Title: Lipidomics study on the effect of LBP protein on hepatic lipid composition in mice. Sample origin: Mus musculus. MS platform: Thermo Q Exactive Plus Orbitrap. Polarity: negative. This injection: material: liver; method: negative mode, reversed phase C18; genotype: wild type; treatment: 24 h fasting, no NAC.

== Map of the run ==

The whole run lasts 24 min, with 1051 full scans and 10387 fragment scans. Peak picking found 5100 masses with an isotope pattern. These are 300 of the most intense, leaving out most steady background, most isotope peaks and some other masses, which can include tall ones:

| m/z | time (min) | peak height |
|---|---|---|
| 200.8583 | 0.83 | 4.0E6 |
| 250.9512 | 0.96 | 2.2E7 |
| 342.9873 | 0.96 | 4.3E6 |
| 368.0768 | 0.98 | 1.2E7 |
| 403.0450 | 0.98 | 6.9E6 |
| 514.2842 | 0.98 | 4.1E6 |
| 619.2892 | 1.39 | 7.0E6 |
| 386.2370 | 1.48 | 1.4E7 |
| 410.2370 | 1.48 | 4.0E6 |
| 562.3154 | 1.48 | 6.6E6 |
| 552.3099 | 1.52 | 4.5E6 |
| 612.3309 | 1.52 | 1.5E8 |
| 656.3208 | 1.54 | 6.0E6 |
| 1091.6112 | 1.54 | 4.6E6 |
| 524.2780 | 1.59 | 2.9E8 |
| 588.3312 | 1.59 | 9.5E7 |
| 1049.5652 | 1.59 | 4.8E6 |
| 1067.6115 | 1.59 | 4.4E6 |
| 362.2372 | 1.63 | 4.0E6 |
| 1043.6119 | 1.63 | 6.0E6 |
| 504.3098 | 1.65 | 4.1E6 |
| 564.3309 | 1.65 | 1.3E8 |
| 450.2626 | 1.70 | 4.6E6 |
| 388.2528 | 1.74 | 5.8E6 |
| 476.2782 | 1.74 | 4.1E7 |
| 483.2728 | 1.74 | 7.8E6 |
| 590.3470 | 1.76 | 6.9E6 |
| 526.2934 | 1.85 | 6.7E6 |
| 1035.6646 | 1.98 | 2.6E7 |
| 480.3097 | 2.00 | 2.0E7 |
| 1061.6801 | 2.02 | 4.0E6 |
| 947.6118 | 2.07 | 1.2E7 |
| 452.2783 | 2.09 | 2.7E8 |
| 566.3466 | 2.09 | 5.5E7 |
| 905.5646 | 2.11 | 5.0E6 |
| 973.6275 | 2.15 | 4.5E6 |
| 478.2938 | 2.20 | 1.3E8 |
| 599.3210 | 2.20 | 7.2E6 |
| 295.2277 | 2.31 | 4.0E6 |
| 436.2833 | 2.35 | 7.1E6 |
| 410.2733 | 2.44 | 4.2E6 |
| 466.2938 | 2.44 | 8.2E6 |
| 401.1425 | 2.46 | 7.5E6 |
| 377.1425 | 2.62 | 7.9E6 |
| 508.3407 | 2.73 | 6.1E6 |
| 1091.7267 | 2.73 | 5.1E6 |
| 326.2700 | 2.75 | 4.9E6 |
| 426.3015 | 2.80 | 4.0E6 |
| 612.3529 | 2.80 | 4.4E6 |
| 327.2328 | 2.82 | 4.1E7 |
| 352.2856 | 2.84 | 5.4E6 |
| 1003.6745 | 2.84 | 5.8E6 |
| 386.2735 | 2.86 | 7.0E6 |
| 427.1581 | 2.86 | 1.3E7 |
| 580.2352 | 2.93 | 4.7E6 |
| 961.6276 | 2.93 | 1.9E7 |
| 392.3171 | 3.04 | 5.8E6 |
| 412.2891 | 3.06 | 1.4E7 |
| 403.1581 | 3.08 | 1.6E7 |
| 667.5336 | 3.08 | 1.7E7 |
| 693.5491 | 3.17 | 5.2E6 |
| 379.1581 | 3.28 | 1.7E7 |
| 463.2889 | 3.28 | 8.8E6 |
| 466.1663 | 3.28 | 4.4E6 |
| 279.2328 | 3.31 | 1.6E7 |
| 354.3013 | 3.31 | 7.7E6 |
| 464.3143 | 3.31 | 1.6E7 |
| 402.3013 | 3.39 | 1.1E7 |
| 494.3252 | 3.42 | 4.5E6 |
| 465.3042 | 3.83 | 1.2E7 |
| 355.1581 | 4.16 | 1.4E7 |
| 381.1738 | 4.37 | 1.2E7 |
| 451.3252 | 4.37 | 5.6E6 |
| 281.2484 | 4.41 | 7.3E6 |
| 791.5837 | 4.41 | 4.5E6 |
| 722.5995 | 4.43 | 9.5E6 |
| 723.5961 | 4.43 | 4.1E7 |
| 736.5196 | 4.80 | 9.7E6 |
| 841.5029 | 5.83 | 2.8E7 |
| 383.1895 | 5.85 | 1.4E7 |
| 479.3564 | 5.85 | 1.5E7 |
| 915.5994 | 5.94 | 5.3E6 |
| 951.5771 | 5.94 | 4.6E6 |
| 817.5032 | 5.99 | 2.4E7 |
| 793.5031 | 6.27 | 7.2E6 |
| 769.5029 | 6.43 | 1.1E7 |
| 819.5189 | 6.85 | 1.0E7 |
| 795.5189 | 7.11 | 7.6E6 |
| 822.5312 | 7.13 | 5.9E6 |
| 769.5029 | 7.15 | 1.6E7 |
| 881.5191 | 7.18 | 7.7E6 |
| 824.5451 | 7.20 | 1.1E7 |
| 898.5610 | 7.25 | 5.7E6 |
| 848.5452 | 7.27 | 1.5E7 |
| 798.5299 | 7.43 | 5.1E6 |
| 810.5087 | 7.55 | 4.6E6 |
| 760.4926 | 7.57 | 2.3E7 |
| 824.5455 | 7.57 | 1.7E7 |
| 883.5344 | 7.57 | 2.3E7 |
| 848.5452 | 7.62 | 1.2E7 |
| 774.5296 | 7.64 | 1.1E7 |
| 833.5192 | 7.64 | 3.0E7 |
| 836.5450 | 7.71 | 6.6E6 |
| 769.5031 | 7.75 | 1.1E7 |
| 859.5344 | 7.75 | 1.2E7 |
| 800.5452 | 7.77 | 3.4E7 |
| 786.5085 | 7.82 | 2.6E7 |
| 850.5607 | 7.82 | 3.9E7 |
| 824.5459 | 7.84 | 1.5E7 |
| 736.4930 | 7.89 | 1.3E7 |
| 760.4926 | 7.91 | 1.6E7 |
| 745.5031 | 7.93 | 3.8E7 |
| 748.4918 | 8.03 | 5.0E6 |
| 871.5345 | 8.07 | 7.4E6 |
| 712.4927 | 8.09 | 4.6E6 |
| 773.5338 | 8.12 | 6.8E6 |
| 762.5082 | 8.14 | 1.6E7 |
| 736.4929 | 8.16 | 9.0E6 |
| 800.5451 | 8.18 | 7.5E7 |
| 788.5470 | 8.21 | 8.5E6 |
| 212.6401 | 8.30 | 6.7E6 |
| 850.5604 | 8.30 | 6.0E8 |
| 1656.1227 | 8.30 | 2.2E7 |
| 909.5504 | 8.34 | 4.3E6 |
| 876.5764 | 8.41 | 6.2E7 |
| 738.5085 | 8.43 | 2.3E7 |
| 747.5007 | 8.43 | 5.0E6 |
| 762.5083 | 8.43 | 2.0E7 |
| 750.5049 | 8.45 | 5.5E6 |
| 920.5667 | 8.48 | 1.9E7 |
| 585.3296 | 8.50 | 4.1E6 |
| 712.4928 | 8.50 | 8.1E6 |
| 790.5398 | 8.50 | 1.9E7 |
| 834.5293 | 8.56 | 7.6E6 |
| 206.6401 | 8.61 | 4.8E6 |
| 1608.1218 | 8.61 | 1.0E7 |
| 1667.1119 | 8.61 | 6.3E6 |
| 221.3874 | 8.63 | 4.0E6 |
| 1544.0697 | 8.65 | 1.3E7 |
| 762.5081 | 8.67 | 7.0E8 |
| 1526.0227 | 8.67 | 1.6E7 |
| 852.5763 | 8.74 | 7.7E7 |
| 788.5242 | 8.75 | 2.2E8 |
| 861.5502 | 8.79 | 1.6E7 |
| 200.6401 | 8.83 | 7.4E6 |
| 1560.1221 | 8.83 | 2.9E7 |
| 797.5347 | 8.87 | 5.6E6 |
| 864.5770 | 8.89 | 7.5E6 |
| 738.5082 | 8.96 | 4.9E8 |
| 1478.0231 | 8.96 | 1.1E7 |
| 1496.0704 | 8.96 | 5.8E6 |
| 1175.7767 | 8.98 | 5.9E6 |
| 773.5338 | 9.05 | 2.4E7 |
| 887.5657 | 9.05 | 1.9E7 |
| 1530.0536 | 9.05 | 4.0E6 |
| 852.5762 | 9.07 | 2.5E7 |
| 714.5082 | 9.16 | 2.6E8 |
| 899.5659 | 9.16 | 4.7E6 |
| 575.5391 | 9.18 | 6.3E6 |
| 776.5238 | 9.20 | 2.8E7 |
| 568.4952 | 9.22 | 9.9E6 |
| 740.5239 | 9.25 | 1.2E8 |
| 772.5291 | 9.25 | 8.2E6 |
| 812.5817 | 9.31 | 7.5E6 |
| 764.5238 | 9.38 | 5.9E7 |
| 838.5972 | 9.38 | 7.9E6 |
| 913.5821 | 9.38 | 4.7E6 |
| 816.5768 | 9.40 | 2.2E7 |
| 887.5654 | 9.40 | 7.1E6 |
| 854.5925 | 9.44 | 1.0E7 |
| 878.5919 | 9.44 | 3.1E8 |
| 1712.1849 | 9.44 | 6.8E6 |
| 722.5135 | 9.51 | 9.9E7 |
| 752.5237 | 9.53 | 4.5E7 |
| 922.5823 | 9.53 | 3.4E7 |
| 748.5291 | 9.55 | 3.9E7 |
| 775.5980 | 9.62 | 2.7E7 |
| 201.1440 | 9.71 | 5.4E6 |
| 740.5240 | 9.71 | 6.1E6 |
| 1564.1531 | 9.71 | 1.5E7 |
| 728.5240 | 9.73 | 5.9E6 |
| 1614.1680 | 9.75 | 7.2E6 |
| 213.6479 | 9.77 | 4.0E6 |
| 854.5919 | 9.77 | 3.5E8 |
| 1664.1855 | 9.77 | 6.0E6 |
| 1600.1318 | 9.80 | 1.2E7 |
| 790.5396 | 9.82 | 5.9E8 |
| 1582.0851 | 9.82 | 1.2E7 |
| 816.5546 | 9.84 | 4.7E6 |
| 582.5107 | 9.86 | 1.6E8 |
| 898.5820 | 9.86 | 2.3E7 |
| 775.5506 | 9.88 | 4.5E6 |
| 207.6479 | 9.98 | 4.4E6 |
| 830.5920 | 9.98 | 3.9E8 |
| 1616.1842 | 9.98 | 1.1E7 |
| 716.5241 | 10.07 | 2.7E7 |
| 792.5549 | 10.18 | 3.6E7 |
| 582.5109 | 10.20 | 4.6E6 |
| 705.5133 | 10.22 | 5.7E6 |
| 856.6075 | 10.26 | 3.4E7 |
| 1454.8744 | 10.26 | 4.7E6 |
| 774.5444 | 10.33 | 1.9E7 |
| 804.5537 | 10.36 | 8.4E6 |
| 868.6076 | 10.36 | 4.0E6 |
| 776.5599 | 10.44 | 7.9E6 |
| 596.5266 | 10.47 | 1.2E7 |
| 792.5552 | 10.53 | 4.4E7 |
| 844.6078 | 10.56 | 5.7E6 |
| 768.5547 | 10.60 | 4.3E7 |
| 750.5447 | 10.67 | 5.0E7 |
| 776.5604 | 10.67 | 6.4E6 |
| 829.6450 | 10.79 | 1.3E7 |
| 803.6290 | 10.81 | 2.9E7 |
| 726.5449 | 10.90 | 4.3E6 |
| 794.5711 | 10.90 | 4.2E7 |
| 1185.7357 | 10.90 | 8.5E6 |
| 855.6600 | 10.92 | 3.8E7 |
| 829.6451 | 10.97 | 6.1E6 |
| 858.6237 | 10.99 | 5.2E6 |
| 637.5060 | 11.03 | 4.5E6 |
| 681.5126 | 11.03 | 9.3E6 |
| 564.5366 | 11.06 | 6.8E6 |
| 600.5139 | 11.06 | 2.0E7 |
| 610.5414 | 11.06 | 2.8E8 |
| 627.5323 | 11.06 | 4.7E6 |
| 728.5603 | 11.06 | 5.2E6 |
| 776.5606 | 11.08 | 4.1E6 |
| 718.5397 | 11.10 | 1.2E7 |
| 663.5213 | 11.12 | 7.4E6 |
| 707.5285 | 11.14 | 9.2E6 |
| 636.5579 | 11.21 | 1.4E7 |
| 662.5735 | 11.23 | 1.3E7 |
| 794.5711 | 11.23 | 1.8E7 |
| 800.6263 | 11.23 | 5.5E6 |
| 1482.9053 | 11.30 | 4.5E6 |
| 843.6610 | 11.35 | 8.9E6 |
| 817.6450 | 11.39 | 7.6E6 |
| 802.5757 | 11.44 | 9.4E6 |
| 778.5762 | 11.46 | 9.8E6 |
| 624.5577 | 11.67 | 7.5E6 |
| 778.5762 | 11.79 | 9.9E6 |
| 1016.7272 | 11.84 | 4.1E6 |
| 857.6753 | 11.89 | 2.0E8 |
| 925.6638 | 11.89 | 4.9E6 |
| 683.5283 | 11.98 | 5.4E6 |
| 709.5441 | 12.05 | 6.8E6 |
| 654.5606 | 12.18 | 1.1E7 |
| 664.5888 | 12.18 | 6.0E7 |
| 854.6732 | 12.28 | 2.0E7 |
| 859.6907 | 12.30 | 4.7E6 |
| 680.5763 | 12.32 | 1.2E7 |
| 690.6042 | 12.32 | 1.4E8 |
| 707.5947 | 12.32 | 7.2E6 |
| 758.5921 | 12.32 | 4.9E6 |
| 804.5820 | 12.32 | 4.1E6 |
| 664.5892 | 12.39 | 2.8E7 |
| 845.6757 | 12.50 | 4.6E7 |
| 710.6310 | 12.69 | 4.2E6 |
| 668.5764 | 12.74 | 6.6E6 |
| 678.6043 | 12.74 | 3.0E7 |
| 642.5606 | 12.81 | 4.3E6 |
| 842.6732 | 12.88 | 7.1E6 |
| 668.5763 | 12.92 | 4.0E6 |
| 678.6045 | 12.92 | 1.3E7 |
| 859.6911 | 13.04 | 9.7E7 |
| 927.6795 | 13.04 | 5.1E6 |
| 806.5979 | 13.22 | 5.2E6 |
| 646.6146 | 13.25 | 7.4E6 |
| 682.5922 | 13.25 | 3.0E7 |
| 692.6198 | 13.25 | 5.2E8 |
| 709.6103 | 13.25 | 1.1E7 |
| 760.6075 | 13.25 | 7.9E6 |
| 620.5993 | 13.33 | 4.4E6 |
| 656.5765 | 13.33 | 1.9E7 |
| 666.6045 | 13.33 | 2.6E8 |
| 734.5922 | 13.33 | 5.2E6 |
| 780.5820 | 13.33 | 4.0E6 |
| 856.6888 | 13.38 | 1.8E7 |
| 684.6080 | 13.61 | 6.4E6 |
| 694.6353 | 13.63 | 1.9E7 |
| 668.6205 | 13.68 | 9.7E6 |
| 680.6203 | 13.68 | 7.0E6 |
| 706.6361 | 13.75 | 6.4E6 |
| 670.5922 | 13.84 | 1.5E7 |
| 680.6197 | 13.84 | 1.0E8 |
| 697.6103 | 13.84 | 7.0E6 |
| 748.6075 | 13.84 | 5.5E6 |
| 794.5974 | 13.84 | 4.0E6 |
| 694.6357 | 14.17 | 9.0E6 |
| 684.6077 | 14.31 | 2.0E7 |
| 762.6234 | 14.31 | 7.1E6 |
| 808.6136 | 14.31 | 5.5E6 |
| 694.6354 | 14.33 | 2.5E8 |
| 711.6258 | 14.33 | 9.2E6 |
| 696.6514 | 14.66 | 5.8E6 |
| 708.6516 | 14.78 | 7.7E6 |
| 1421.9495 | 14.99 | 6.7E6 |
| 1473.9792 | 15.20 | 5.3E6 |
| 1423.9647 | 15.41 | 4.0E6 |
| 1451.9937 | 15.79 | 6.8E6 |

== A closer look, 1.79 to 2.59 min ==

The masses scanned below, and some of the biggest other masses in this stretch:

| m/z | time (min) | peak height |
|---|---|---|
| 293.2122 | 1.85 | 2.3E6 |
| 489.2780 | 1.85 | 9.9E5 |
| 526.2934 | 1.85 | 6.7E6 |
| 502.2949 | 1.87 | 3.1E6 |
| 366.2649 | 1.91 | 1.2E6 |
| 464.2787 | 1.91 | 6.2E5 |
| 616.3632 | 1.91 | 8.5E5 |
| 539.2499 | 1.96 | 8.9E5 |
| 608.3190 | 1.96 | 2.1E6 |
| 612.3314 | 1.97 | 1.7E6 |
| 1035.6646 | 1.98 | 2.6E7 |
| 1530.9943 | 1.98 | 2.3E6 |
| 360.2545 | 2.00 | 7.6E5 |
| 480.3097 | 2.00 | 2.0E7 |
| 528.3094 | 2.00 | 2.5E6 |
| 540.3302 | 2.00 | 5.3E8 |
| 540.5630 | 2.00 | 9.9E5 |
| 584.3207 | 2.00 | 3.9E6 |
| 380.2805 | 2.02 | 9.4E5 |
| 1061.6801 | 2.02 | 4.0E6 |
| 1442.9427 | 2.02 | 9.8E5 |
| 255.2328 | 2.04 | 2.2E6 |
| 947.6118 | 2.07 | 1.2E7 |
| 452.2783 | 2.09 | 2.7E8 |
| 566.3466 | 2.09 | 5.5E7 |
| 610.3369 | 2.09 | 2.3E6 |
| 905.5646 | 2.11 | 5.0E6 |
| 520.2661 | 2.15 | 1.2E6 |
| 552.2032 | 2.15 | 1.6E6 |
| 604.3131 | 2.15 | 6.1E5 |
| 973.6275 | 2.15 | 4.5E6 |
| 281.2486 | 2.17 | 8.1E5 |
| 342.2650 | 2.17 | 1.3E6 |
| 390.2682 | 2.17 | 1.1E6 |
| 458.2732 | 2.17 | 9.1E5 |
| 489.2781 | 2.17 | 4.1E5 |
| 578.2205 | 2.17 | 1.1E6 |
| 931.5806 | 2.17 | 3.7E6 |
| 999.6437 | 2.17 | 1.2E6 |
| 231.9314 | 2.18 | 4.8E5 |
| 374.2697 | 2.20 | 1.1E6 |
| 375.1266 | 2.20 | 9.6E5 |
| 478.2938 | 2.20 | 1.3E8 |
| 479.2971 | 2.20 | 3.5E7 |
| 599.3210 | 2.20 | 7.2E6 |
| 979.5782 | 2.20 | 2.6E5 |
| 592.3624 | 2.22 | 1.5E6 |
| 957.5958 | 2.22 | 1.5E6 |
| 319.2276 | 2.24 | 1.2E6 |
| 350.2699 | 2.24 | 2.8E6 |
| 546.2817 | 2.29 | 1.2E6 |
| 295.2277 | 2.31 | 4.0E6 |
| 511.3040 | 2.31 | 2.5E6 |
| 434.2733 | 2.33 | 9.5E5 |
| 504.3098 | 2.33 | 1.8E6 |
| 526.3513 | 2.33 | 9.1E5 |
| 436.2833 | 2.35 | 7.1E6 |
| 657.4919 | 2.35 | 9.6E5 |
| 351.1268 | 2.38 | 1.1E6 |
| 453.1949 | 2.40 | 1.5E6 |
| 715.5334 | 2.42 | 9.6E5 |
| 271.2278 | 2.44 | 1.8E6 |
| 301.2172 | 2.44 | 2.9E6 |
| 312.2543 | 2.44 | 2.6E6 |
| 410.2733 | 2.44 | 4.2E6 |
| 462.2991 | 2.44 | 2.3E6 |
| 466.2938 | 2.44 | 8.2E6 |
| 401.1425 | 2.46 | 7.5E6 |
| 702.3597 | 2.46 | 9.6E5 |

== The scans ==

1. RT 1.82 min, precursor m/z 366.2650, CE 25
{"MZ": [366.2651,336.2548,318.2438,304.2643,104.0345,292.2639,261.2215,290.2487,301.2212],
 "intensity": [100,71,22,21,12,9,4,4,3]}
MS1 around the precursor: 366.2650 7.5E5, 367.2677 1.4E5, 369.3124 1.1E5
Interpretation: Tentatively the lipid FA 18:2 amide of serine (C21H37NO4, [M-H]-). Estimated probability 0.65.
Annotated peaks:
- 104.0345: C3H6NO3-
- 261.2215: C18H29O-
- 290.2487: C19H32NO- (C2H4O3 lost)
- 292.2639: C19H34NO- (C2H2O3 lost)
- 304.2643: C20H34NO- (CH2O3 lost)
- 318.2438: C20H32NO2- (CH4O2 lost)
- 336.2548: C20H34NO3- (CH2O lost)
- 366.2651: precursor

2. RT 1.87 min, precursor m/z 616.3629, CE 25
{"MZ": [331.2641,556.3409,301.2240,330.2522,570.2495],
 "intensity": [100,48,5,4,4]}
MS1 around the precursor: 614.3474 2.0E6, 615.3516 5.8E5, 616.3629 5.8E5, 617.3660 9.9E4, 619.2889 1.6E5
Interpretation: Level 3: LPC 22:4 | C30H54NO7P | [M+HCOO]-.
Annotated peaks:
- 331.2641: C22H35O2-
- 556.3409: C29H51NO7P- (C2H4O2 lost)

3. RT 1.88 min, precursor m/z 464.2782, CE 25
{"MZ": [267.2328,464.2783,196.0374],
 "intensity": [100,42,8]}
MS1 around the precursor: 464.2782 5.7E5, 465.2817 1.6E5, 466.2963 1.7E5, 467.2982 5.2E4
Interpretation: [M-H]- of LPE 17:1, C22H44NO7P (rule-based lipid annotation). Double-bond position and branching are not determined.
Annotated peaks:
- 196.0374: C5H11NO5P-
- 267.2328: C17H31O2-
- 464.2783: precursor

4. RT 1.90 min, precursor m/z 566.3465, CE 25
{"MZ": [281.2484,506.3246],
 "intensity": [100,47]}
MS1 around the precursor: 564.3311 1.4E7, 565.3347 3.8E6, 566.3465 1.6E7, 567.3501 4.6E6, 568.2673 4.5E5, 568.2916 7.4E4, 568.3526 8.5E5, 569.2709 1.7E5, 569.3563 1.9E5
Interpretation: lysophosphatidylcholine; LPC 18:1; C26H52NO7P; [M+HCOO]-. The chain is known only by its carbons and double bonds.
Annotated peaks:
- 281.2484: C18H33O2-
- 506.3246: C25H49NO7P- (C2H4O2 lost)

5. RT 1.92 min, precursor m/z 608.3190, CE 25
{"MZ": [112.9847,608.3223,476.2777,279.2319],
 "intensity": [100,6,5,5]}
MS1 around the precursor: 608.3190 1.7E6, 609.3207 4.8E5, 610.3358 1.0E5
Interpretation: Composition C26H52NNaO11P-; not identified further. Another ion of the same compound would help confirm this. Estimated probability 0.97.
Annotated peaks:
- 112.9847: C2H2NaO4-
- 279.2319: C18H31O2-
- 476.2777: C23H43NO7P-
- 608.3223: precursor

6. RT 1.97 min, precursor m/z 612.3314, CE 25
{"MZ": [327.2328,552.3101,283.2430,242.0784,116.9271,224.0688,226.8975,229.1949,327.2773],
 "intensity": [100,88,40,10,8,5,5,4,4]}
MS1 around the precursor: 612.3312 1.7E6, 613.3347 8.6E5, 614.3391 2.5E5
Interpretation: lysophosphatidylcholine; LPC 22:6; C30H50NO7P; [M+HCOO]-. Double-bond position and branching are not determined.
Annotated peaks:
- 224.0688: C7H15NO5P-
- 283.2430: C21H31-
- 327.2328: C22H31O2-
- 552.3101: C29H47NO7P- (C2H4O2 lost)

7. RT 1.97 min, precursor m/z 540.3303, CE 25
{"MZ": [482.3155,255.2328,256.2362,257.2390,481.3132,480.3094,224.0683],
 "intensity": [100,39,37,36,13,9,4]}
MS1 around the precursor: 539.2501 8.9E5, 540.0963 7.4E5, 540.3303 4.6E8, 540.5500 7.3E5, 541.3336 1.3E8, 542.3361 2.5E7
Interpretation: Level 3: LPC 16:0 | C24H50NO7P | [M+HCOO]-. The spectrum gives chain length, not branching or attachment site.
Annotated peaks:
- 224.0683: C7H15NO5P-
- 255.2328: C16H31O2-
- 480.3094: C23H47NO7P- (C2H4O2 lost)

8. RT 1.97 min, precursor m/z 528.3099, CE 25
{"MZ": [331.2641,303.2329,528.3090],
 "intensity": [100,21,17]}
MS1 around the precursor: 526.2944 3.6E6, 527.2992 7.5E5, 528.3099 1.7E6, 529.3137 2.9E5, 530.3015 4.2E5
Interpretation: Level 3: LPE 22:4 | C27H48NO7P | [M-H]-.
Annotated peaks:
- 303.2329: C20H31O2-
- 331.2641: C22H35O2-
- 528.3090: precursor

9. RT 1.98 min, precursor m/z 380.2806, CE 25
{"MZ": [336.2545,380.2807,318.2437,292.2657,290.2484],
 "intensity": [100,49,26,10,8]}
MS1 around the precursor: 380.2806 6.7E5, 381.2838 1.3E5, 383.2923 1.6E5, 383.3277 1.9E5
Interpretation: Likely formula C22H39NO4 ([M-H]-, ion C22H38NO4-). Estimated probability 0.99.
Annotated peaks:
- 290.2484: C19H32NO- (C3H6O3 lost)
- 318.2437: C20H32NO2- (C2H6O2 lost)
- 336.2545: C20H34NO3- (C2H4O lost)
- 380.2807: precursor

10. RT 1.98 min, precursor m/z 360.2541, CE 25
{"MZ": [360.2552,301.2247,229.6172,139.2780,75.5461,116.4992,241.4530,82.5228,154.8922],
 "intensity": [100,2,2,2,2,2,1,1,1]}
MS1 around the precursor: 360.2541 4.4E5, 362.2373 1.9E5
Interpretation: Composition C22H34NO3-; not identified further. This scan alone may not settle the call.

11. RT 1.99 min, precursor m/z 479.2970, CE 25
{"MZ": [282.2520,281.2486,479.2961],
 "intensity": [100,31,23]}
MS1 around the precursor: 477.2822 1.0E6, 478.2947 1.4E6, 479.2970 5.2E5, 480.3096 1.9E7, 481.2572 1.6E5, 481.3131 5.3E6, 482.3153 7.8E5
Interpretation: Composition C23H45NO7P-; not identified further. What was isolated is the M+1 isotope of that ion.

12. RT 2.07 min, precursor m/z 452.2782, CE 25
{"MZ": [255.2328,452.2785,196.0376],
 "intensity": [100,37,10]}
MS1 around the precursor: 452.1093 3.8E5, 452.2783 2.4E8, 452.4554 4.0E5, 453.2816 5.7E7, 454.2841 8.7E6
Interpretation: Likely the lipid LPE 16:0 (C21H44NO7P, [M-H]-). Estimated probability 0.78.
Annotated peaks:
- 196.0376: C5H11NO5P-
- 255.2328: C16H31O2-
- 452.2785: precursor

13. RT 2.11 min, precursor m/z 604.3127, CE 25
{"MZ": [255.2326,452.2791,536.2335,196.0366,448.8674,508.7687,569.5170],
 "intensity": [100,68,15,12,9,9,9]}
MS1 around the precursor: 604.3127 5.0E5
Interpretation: Candidate ion formulas, none certain: C32H46NO10- 0.50. Top candidate: [M-H]- of C32H47NO10. If C32H46NO10-: fragments: 452.2791 C28H38NO4-, 255.2326 C16H31O2-. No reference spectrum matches.

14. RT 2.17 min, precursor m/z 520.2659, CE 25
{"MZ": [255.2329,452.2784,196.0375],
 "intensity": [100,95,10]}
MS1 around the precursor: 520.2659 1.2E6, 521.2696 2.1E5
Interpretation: Appears at about the same time as scan 12, and together they fit one molecule, C21H44NO7P, as [M-H]- there and [M-H+HCOONa]- here. Likely the lipid LPE 16:0 (C21H44NO7P, [M-H+HCOONa]-). Another ion of the same compound would help confirm this. Estimated probability 0.72.
Annotated peaks:
- 255.2329: C16H31O2-
- 452.2784: C21H43NO7P- (CHNaO2 lost)

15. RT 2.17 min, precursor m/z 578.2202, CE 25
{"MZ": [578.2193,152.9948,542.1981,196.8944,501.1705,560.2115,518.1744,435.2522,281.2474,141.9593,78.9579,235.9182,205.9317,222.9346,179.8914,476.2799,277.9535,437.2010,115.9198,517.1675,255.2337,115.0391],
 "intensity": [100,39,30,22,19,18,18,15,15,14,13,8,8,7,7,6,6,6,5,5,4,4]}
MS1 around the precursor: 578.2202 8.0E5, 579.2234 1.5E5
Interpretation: Precursor loses 2 H2O to 542.1981, C2H8NO4P to 437.2010. No formula scored well. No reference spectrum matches.

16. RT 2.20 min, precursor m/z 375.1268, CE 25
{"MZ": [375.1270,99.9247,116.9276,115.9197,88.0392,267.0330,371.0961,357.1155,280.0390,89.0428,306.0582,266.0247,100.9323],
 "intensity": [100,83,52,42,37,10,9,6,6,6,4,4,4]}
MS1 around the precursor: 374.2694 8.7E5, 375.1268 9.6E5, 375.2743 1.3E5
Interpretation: Ion formula probably C14H22F3O8-. Another ion of the same compound would help confirm this.

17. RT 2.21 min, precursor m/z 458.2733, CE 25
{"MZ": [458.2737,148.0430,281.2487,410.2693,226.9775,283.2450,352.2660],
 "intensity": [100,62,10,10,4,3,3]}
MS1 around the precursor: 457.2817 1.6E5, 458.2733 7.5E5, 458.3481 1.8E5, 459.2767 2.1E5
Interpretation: Likely formula C27H41NO3S ([M-H]-, ion C27H40NO3S-). Estimated probability 0.83. Class: Carboxylic acids and derivatives.
Annotated peaks:
- 148.0430: C5H10NO2S-
- 281.2487: C18H33O2-
- 410.2693: C26H36NO3- (CH4S lost)
- 458.2737: precursor

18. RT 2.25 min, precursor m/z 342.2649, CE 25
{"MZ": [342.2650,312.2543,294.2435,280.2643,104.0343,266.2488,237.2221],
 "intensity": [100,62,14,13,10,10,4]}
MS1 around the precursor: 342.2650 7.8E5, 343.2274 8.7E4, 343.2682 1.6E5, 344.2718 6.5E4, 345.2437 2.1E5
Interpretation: Likely Ser-C16:0, CCCCCCCCCCCCCCCC(=O)NC(CO)C(=O)O or a close isomer (C19H37NO4, [M-H]-). Estimated probability 0.79.
Annotated peaks:
- 104.0343: C3H6NO3-
- 237.2221: C16H29O-
- 266.2488: C17H32NO- (C2H4O3 lost)
- 280.2643: C18H34NO- (CH2O3 lost)
- 294.2435: C18H32NO2- (CH4O2 lost)
- 312.2543: C18H34NO3- (CH2O lost)
- 342.2650: precursor

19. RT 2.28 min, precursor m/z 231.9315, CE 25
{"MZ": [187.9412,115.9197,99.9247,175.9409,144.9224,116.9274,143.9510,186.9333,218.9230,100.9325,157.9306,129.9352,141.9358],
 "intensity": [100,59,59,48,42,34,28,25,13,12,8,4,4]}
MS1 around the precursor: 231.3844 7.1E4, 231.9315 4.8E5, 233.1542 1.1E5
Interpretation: Reads as inorganic or metal-containing ion. Estimated probability 0.80.

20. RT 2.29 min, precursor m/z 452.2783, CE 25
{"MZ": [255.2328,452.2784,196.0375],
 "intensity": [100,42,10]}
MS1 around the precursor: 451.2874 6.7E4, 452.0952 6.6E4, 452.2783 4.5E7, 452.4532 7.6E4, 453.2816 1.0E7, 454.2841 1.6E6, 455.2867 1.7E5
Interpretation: Likely the lipid LPE 16:0 (C21H44NO7P, [M-H]-). Estimated probability 0.78.
Annotated peaks:
- 196.0375: C5H11NO5P-
- 255.2328: C16H31O2-
- 452.2784: precursor

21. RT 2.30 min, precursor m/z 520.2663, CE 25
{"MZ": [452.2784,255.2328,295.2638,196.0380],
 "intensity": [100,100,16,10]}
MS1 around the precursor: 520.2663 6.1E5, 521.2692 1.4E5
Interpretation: This mass peaks at the same time as that of scan 12, and together they fit one molecule, C21H44NO7P, as [M-H]- there and [M-H+HCOONa]- here. Tentatively the lipid LPE 16:0 (C21H44NO7P, [M-H+HCOONa]-). Another ion of the same compound would help confirm this. Estimated probability 0.52.
Annotated peaks:
- 255.2328: C16H31O2-
- 295.2638: C19H35O2-
- 452.2784: C21H43NO7P- (CHNaO2 lost)

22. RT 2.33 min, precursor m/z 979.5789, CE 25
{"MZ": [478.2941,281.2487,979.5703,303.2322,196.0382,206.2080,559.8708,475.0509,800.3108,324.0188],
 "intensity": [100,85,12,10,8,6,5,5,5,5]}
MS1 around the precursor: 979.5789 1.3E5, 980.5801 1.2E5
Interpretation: Ion formula probably C46H90N2NaO14P2-. Another ion of the same compound would help confirm this. Estimated probability 0.81.
Annotated peaks:
- 281.2487: C18H33O2-
- 303.2322: C20H31O2-
- 979.5703: precursor

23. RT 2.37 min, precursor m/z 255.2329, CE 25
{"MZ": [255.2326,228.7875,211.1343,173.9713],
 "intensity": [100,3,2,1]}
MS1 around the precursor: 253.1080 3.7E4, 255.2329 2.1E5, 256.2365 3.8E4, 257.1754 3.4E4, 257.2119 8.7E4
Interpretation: This mass peaks at the same time as that of scan 7, which has this ion among its fragments, so it may be a piece formed before the scan. From this scan alone: Ion formula probably C16H31O2-. May be an in-source fragment.

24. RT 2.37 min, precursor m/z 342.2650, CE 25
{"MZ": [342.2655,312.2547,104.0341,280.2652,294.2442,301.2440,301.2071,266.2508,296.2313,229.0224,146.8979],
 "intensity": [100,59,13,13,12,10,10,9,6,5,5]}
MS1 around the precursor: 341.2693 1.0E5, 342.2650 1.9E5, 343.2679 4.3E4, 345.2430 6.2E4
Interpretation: Likely Ser-C16:0, CCCCCCCCCCCCCCCC(=O)NC(CO)C(=O)O or a close isomer (C19H37NO4, [M-H]-). Estimated probability 0.81. Class: Carboxylic acids and derivatives. This scan alone may not settle the call.
Annotated peaks:
- 280.2652: C18H34NO- (CH2O3 lost)
- 294.2442: C18H32NO2- (CH4O2 lost)
- 312.2547: C18H34NO3- (CH2O lost)
- 342.2655: precursor

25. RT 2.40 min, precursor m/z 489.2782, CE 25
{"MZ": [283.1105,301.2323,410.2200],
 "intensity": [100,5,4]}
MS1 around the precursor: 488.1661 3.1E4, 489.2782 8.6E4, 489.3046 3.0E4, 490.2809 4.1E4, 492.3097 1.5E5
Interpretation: Ion formula probably C28H42O5P-. This scan alone may not settle the call. Estimated probability 0.80.
Annotated peaks:
- 283.1105: C14H20O4P-

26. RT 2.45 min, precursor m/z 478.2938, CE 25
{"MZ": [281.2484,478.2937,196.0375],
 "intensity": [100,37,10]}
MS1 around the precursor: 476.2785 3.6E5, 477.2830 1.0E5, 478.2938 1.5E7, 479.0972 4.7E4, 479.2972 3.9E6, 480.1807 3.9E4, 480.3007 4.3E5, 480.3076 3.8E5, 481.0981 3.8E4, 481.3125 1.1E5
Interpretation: Fragments are those of a lysophosphatidylethanolamine. Mass fits LPE 18:1, C23H46NO7P, as [M-H]-. The chain is known only by its carbons and double bonds.
Annotated peaks:
- 196.0375: C5H11NO5P-
- 281.2484: C18H33O2-
- 478.2937: precursor

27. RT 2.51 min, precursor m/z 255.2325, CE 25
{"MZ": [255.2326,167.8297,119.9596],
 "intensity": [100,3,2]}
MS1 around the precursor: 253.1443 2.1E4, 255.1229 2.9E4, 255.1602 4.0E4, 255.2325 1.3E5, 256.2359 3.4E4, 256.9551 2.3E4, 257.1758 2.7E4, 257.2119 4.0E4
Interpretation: This mass peaks at the same time as that of scan 7, which has this ion among its fragments, so it may be a piece formed before the scan. Going by this scan only: Ion formula probably C16H31O2-. This scan alone may not settle the call.

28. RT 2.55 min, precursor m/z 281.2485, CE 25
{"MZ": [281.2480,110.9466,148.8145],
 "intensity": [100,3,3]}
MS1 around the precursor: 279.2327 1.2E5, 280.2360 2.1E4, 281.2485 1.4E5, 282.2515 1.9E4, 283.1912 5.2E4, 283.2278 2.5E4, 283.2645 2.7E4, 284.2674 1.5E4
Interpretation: Elutes with scan 26, which has this ion among its fragments, so it may be a piece broken off in the ion source. Going by this scan only: Composition C18H33O2-; not identified further. May be an in-source fragment.

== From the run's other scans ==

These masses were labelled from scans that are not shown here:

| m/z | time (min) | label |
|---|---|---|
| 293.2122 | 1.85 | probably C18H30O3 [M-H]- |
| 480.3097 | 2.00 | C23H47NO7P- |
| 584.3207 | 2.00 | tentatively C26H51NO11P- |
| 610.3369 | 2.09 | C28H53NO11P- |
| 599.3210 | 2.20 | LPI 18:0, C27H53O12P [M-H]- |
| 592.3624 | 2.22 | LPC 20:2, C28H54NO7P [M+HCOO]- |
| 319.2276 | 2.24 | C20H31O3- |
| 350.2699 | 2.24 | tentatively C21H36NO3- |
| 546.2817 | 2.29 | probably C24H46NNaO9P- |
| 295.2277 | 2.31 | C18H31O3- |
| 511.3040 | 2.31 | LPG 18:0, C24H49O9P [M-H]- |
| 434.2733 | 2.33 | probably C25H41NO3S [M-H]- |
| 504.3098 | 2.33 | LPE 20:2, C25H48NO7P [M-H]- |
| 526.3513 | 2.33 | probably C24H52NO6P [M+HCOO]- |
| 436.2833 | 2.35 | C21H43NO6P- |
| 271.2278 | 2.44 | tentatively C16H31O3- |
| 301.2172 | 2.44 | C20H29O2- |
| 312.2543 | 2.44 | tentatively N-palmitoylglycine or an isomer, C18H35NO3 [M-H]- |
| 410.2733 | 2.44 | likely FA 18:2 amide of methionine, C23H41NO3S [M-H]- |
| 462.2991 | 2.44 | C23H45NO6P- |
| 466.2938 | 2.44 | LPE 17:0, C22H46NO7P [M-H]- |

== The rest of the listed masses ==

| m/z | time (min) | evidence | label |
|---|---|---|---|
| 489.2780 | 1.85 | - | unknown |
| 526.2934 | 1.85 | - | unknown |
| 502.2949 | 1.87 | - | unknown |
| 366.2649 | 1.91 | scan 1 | tentatively FA 18:2 amide of serine, C21H37NO4 [M-H]- |
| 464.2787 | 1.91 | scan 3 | LPE 17:1, C22H44NO7P [M-H]- |
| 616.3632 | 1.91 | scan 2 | LPC 22:4, C30H54NO7P [M+HCOO]- |
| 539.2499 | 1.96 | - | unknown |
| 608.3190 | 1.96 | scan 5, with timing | probably [M+HCOO+HCOONa]- of the molecule that gives 540.3302 (LPC 16:0) |
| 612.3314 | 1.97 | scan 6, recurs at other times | LPC 22:6, C30H50NO7P [M+HCOO]- (perhaps background, or a peak's tail) |
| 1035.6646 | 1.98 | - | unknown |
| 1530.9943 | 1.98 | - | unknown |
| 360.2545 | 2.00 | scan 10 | probably C22H34NO3- |
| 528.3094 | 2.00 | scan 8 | LPE 22:4, C27H48NO7P [M-H]- |
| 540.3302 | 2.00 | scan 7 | LPC 16:0, C24H50NO7P [M+HCOO]- |
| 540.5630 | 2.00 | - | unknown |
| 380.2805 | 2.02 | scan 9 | probably C22H39NO4 [M-H]- |
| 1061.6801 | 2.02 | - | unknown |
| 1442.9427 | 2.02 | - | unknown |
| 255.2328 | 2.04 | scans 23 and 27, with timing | C16H31O2-, probably an in-source fragment of the molecule that gives 540.3302 (LPC 16:0) |
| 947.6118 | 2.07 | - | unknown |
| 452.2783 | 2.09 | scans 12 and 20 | likely LPE 16:0, C21H44NO7P [M-H]- |
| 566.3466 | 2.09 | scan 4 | LPC 18:1, C26H52NO7P [M+HCOO]- |
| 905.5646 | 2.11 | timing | probably [2M-H]- of the molecule that gives 452.2783 (likely LPE 16:0) |
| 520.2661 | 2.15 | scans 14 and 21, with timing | probably [M-H+HCOONa]- of the molecule that gives 452.2783 (likely LPE 16:0) |
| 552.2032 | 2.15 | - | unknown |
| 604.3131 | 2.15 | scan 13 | unknown |
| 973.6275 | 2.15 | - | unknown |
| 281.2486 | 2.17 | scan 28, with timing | C18H33O2-, probably an in-source fragment of the molecule that gives 478.2938 (LPE 18:1) |
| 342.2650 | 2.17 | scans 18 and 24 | likely Ser-C16:0 or an isomer, C19H37NO4 [M-H]- |
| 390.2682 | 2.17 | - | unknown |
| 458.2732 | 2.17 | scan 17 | probably C27H41NO3S [M-H]- |
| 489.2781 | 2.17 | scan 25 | tentatively C28H42O5P- |
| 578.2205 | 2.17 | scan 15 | unknown |
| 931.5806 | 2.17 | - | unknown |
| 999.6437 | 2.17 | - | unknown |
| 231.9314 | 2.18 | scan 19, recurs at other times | probably an inorganic or metal-containing ion (perhaps background, or a peak's tail) |
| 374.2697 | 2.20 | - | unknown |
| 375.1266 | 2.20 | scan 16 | tentatively C14H22F3O8- |
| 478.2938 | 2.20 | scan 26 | LPE 18:1, C23H46NO7P [M-H]- |
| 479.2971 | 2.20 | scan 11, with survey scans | probably an isotope peak of 478.2938 |
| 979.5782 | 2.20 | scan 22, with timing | probably [2M+Na-2H]- of the molecule that gives 478.2938 (LPE 18:1) |
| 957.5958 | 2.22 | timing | probably [2M-H]- of the molecule that gives 478.2938 (LPE 18:1) |
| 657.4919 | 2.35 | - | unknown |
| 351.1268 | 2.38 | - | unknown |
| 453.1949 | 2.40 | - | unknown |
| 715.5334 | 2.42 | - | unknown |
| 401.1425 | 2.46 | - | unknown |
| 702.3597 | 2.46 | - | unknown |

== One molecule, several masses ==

- At 2.00 min, 3 masses probably come from one molecule, LPC 16:0 (C24H50NO7P): 540.3302 [M+HCOO]-, 608.3190 [M+HCOO+HCOONa]- and 255.2328 fragment.
- At 2.09 min, 3 masses probably come from one molecule, likely LPE 16:0 (C21H44NO7P): 452.2783 [M-H]-, 520.2661 [M-H+HCOONa]- and 905.5646 [2M-H]-.
- At 2.20 min, 4 masses probably come from one molecule, LPE 18:1 (C23H46NO7P): 478.2938 [M-H]-, 957.5958 [2M-H]-, 979.5782 [2M+Na-2H]- and 281.2486 fragment.